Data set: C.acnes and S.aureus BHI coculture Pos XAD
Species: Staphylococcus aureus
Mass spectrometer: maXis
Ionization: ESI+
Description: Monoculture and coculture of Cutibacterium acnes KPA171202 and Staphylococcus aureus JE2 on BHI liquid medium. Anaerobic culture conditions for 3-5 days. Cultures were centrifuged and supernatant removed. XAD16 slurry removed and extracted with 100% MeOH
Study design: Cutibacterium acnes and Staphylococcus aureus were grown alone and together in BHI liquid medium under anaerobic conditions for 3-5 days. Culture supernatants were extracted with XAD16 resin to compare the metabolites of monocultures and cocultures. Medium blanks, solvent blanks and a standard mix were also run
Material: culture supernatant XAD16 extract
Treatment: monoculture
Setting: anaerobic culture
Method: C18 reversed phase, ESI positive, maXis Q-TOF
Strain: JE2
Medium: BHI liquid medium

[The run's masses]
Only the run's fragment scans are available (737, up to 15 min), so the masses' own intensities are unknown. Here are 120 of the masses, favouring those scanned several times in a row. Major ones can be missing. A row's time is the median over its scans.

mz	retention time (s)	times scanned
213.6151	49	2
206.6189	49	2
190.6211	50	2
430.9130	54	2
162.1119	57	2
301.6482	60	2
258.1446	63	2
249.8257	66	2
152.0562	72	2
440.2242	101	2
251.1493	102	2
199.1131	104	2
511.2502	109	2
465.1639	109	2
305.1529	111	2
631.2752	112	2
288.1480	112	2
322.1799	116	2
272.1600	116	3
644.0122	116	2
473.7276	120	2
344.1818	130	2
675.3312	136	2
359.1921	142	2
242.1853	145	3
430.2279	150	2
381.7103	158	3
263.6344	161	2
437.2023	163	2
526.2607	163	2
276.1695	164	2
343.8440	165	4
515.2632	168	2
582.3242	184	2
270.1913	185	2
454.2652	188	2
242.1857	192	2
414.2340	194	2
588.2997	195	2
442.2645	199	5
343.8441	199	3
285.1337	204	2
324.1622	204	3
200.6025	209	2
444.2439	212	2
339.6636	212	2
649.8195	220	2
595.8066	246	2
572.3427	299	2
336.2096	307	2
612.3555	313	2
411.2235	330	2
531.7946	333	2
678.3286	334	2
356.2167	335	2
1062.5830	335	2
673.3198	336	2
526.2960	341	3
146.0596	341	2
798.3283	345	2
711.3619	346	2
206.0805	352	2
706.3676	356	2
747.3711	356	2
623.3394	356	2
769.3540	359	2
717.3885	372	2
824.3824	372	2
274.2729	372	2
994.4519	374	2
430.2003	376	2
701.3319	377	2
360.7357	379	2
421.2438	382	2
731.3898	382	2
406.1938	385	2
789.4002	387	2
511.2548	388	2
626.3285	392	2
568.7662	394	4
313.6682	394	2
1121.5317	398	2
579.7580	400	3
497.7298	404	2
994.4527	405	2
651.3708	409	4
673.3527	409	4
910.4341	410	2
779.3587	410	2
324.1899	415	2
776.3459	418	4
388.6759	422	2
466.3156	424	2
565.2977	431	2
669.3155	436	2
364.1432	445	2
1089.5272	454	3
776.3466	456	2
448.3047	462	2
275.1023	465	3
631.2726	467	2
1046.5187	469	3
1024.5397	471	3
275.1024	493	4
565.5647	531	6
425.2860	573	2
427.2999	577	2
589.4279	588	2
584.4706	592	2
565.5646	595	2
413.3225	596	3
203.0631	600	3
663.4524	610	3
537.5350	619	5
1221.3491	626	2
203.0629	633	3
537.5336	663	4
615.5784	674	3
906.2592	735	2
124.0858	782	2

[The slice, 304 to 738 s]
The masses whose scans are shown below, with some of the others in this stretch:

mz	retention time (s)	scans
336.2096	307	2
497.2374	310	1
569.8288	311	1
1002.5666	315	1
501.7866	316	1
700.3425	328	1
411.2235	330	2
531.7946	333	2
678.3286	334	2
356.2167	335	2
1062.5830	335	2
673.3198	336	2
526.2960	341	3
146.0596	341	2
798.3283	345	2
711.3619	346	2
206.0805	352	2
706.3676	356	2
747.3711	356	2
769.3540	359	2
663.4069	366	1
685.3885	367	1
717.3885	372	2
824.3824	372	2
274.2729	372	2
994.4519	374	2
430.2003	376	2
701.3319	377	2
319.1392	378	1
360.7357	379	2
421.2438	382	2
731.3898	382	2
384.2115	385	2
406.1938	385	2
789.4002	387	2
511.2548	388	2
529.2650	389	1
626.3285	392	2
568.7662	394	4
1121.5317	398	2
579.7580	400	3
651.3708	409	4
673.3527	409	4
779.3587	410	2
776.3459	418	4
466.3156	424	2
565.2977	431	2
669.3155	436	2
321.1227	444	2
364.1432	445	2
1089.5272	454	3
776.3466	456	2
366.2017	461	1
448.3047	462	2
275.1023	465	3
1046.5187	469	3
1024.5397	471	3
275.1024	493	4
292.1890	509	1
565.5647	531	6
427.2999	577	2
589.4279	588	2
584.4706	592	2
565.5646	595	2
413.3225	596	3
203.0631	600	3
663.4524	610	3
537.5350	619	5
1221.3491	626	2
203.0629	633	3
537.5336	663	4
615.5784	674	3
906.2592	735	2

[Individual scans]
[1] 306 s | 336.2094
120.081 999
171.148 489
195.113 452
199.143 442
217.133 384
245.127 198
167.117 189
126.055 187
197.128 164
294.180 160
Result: Fragments with one fitting formula: 120.081 C8H10N+.

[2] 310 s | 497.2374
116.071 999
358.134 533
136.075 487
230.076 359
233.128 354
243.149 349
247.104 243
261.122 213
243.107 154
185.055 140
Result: Fragments with one fitting formula: 116.071 C5H10NO2+.

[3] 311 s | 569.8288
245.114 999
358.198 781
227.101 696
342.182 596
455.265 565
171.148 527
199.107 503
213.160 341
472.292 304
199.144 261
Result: Not annotated.

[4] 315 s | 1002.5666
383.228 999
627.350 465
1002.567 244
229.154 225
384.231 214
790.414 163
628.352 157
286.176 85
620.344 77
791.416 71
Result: C52H76N9O11+; most likely C52H75N9O11 as [M+H]+. No structure assigned.
Peak assignments:
- m/z 1002.567 C52H76N9O11+ (precursor)
- m/z 229.154 C11H21N2O3+

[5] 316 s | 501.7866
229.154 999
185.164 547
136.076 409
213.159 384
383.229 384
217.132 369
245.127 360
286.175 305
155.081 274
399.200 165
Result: Fragments with one fitting formula: 136.076 C8H10NO+.

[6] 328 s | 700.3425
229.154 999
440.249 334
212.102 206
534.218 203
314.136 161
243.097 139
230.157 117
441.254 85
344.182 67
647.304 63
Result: No confident match or formula.

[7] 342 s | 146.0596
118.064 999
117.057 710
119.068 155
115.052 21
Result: Ion formula C9H8NO+; adduct and structure open.
Peak assignments:
- m/z 118.064 C8H8N+ (loss of CO)
- m/z 117.057 C8H7N+•

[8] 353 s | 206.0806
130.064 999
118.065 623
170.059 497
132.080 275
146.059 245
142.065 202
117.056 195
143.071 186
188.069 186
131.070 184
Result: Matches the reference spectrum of Indolelactic acid. Formula C11H11NO3, ion [M+H]+, structure C(O)(Cc1c[nH]c2ccccc12)C(=O)O.
Peak assignments:
- m/z 188.069 C11H10NO2+ (loss of H2O)
- m/z 170.059 C11H8NO+ (loss of 2 H2O)
- m/z 146.059 C9H8NO+ (loss of C2H4O2)
- m/z 142.065 C10H8N+ (loss of CH2O2 + H2O)
- m/z 132.080 C9H10N+ (loss of C2H2O3)
- m/z 130.064 C9H8N+ indolylmethyl (quinolinium)
- m/z 118.065 C8H8N+ (loss of C3H4O3)
- m/z 117.056 C8H7N+•

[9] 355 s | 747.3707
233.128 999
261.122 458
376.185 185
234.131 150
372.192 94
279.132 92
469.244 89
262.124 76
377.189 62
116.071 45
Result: C39H51N6O9+; most likely C39H50N6O9 as [M+H]+. No structure assigned.
Peak assignments:
- m/z 376.185 C19H26N3O5+
- m/z 261.122 C14H17N2O3+
- m/z 233.128 C13H17N2O2+
- m/z 116.071 C5H10NO2+

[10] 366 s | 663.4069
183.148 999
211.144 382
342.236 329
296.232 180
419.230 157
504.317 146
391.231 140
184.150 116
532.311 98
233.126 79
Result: C33H55N6O8+; most likely C33H54N6O8 as [M+H]+. No structure assigned.
Peak assignments:
- m/z 532.311 C27H42N5O6+
- m/z 504.317 C26H42N5O5+
- m/z 419.230 C21H31N4O5+
- m/z 296.232 C16H30N3O2+
- m/z 211.144 C11H19N2O2+
- m/z 183.148 C10H19N2O+

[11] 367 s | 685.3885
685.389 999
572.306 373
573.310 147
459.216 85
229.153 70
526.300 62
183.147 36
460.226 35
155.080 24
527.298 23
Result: Appears at about the same time as scan 10, and together they fit one molecule, C33H54N6O8, as [M+H]+ there and [M+Na]+ here. The ion is then C33H54N6NaO8+.
Peak assignments:
- m/z 685.389 C33H54N6NaO8+ (precursor)
- m/z 229.153 C11H21N2O3+
- m/z 155.080 C7H11N2O2+

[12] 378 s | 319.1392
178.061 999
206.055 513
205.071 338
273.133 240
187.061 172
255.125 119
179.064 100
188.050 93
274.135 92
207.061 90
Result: C15H19N4O4+; most likely C15H18N4O4 as [M+H]+. No structure assigned.
Peak assignments:
- m/z 273.133 C14H17N4O2+ (loss of CH2O2)
- m/z 206.055 C9H8N3O3+
- m/z 205.071 C9H9N4O2+
- m/z 187.061 C9H7N4O+
- m/z 178.061 C8H8N3O2+

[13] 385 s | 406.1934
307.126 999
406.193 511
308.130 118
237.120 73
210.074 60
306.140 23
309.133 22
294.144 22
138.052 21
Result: C18H29N3NaO6+; most likely C18H29N3O6 as [M+Na]+. No structure assigned.
Peak assignments:
- m/z 406.193 C18H29N3NaO6+ (precursor)
- m/z 307.126 C13H20N2NaO5+ (loss of C5H9NO)
- m/z 237.120 C10H18N2NaO3+

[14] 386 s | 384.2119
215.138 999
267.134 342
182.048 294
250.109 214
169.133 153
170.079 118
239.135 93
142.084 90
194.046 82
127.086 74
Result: Appears at about the same time as scan 13, and the two masses fit one molecule, C18H29N3O6, as [M+Na]+ there and [M+H]+ here. So this ion is probably C18H30N3O6+.
Peak assignments:
- m/z 267.134 C13H19N2O4+
- m/z 250.109 C16H14N2O+•
- m/z 215.138 C10H19N2O3+
- m/z 169.133 C9H17N2O+
- m/z 127.086 C6H11N2O+

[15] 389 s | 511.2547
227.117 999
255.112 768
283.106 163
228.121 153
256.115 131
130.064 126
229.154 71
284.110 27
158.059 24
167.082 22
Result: C27H35N4O6+; most likely C27H34N4O6 as [M+H]+. No structure assigned.
Peak assignments:
- m/z 283.106 C16H15N2O3+
- m/z 255.112 C15H15N2O2+
- m/z 229.154 C11H21N2O3+
- m/z 227.117 C14H15N2O+
- m/z 130.064 C9H8N+

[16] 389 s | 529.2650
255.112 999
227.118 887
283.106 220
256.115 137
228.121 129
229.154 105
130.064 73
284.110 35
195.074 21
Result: Ion formula C27H37N4O7+; adduct and structure open. Another ion of the same compound would help confirm this.
Peak assignments:
- m/z 283.106 C16H15N2O3+
- m/z 255.112 C15H15N2O2+
- m/z 229.154 C11H21N2O3+
- m/z 227.118 C14H15N2O+
- m/z 130.064 C9H8N+

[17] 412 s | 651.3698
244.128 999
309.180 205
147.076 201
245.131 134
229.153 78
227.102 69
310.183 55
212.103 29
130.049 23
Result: Ion formula C31H51N6O9+; adduct and structure open.
Peak assignments:
- m/z 244.128 C10H18N3O4+
- m/z 229.153 C11H21N2O3+
- m/z 147.076 C5H11N2O3+

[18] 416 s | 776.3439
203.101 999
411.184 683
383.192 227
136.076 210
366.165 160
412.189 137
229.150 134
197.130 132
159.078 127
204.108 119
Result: C35H50N7O13+; most likely C35H49N7O13 as [M+H]+. No structure assigned. Class: Polypeptides.
Ranked candidates for C35H49N7O13 [M+H]+:
- CC(C)CC(NC(=O)C1CCC(=O)N1)C(=O)NC(CC(=O)O)C(=O)NC(C)C(=O)NC(Cc1ccc(O)cc1)C(=O)N1CCCC1C(=O)NC(CO)C(=O)O (in silico): 0.10
- something else: 0.90
Peak assignments:
- m/z 383.192 C17H27N4O6+
- m/z 204.108 C6H14N5O3+
- m/z 203.101 C8H15N2O4+
- m/z 159.078 C9H9N3+•

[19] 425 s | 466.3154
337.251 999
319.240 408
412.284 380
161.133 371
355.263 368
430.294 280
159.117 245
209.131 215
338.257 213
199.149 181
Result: glycohyocholic acid, C26H43NO6, [M+H]+, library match (level 2). SMILES CC(CCC(=O)NCC(=O)O)C1CCC2C3C(O)C(O)C4CC(O)CCC4(C)C3CCC12C.
Peak assignments:
- m/z 430.294 C26H40NO4+ (loss of 2 H2O)
- m/z 412.284 C26H38NO3+ (loss of 3 H2O)
- m/z 355.263 C24H35O2+
- m/z 337.251 C24H33O+
- m/z 319.240 C24H31+
- m/z 209.131 C16H17+
- m/z 199.149 C15H19+
- m/z 159.117 C12H15+

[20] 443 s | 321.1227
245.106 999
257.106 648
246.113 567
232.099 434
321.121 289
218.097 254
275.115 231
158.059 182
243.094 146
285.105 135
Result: C19H17N2O3+; most likely C19H16N2O3 as [M+H]+. No structure assigned.
Ranked candidates for C19H16N2O3 [M+H]+:
- O=C(O)C(O)Cc1c(-c2c[nH]c3ccccc23)[nH]c2ccccc12 (in silico): 0.15
- O=C(O)C(O)C(c1c[nH]c2ccccc12)c1c[nH]c2ccccc12 (in silico): 0.05
- something else: 0.80
Peak assignments:
- m/z 321.121 C19H17N2O3+ (precursor)
- m/z 257.106 C18H13N2+ (loss of CH2O2 + H2O)
- m/z 245.106 C17H13N2+ (loss of C2H4O3)
- m/z 232.099 C16H12N2+•
- m/z 158.059 C10H8NO+

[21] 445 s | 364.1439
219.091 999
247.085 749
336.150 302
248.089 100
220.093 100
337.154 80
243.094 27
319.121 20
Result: C24H18N3O+; most likely C24H17N3O as [M+H]+. No structure assigned.
Peak assignments:
- m/z 336.150 C23H18N3+ (loss of CO)
- m/z 247.085 C16H11N2O+
- m/z 219.091 C15H11N2+

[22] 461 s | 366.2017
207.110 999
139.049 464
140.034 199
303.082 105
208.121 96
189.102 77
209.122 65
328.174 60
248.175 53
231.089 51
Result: C18H28N3O5+; most likely C18H27N3O5 as [M+H]+. No structure assigned.
Peak assignments:
- m/z 248.175 C14H22N3O+
- m/z 189.102 C11H13N2O+
- m/z 140.034 C6H6NO3+
- m/z 139.049 C6H7N2O2+

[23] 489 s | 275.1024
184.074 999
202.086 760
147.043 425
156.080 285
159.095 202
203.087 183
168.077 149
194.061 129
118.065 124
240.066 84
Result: Ion C14H15N2O4+; neutral C14H14N2O4, RDBE 9; structure open.
Peak assignments:
- m/z 240.066 C14H10NO3+ (loss of H2O + NH3)
- m/z 202.086 C12H12NO2+ (loss of C2H3NO2)
- m/z 168.077 C9H12O3+•
- m/z 156.080 C11H10N+
- m/z 147.043 C9H7O2+
- m/z 118.065 C8H8N+

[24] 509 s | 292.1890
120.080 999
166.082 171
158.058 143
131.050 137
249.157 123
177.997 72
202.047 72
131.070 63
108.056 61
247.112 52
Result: C17H26NO3+; most likely C17H25NO3 as [M+H]+. No structure assigned. Class: Carboxylic acids and derivatives.
Ranked candidates for C17H25NO3 [M+H]+:
- Phe-C8:0, CCCCCCCC(=O)NC(Cc1ccccc1)C(=O)O: 0.18
- something else: 0.82
Peak assignments:
- m/z 158.058 C10H8NO+
- m/z 131.070 C6H11O3+
- m/z 131.050 C9H7O+
- m/z 120.080 C8H10N+

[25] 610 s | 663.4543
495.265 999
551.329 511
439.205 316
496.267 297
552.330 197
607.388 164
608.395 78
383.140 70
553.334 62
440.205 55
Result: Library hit: Tris(2,4-di-tert-butylphenyl)phosphate; C42H63O4P; [M+H]+; CC(C)(C)c1ccc(OP(=O)(Oc2ccc(C(C)(C)C)cc2C(C)(C)C)Oc2ccc(C(C)(C)C)cc2C(C)(C)C)c(C(C)(C)C)c1. A positional isomer or stereoisomer could give the same spectrum.
Peak assignments:
- m/z 607.388 C38H56O4P+ (loss of C4H8)
- m/z 551.329 C34H48O4P+
- m/z 495.265 C30H40O4P+
- m/z 383.140 C22H24O4P+

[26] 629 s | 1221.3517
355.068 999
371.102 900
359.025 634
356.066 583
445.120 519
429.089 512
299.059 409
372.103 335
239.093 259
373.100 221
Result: Likely siloxane background ion.

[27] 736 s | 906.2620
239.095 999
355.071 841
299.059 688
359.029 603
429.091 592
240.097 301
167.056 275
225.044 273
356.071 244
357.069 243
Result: Likely siloxane background ion.

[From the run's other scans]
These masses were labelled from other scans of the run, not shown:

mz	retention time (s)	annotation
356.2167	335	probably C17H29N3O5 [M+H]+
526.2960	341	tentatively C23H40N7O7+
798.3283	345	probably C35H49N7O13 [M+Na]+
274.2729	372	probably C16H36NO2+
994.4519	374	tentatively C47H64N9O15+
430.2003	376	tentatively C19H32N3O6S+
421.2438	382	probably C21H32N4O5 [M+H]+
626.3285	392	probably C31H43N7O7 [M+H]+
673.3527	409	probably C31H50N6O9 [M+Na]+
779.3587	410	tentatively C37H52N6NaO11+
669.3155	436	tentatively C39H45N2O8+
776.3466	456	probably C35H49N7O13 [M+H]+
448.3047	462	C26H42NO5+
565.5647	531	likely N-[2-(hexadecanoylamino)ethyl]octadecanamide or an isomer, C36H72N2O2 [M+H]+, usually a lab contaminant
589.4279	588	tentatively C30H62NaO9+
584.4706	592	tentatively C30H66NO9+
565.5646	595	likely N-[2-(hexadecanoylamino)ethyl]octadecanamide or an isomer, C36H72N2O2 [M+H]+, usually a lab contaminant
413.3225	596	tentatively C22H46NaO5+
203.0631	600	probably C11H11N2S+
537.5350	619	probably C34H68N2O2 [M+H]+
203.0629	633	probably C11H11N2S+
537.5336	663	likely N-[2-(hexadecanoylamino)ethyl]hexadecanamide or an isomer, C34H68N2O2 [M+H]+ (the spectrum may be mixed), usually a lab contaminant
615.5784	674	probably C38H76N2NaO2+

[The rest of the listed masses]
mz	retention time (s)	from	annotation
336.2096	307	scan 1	unknown
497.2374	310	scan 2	unknown
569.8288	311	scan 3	unknown
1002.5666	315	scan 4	probably C52H75N9O11 [M+H]+
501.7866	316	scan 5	unknown
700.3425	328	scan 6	unknown
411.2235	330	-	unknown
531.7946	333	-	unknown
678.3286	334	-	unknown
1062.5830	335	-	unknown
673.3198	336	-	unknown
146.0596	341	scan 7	C9H8NO+
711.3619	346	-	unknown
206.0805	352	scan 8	putatively Indolelactic acid, C11H11NO3 [M+H]+
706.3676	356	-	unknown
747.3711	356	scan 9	probably C39H50N6O9 [M+H]+
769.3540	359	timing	probably [M+Na]+ of the molecule that gives 747.3711 (C39H50N6O9)
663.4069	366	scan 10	probably C33H54N6O8 [M+H]+
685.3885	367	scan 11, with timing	probably [M+Na]+ of the molecule that gives 663.4069 (C33H54N6O8)
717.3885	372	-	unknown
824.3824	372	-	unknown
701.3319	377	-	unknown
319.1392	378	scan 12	probably C15H18N4O4 [M+H]+
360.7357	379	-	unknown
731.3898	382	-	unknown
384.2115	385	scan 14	probably C18H29N3O6 [M+H]+
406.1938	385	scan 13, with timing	probably [M+Na]+ of the molecule that gives 384.2115 (C18H29N3O6)
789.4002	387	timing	probably [2M+Na]+ of the molecule that gives 384.2115 (C18H29N3O6)
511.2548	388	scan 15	probably C27H34N4O6 [M+H]+
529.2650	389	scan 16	probably C27H37N4O7+
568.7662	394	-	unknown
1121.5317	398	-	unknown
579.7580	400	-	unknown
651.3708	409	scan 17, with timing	probably [M+H]+ of the molecule that gives 673.3527 (C31H50N6O9)
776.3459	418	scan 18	probably C35H49N7O13 [M+H]+
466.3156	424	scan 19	putatively glycohyocholic acid, C26H43NO6 [M+H]+
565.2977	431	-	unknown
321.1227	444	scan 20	probably C19H16N2O3 [M+H]+
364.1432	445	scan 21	probably C24H17N3O [M+H]+
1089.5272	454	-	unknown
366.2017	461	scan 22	probably C18H27N3O5 [M+H]+
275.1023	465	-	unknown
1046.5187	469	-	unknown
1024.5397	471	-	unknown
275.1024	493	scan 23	C14H15N2O4+
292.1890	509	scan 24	probably C17H25NO3 [M+H]+
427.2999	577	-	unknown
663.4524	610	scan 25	putatively Tris(2,4-di-tert-butylphenyl)phosphate, C42H63O4P [M+H]+, usually a lab contaminant
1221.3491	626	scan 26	probably a siloxane background ion
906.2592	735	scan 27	probably a siloxane background ion

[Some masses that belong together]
- At 356 s, 2 masses probably come from one molecule, C39H50N6O9: 747.3711 [M+H]+ and 769.3540 [M+Na]+.
- At 366 s, 2 masses probably come from one molecule, C33H54N6O8: 663.4069 [M+H]+ and 685.3885 [M+Na]+.
- At 385 s, 3 masses probably come from one molecule, C18H29N3O6: 384.2115 [M+H]+, 406.1938 [M+Na]+ and 789.4002 [2M+Na]+.
- At 409 s, 2 masses probably come from one molecule, C31H50N6O9: 673.3527 [M+Na]+ and 651.3708 [M+H]+.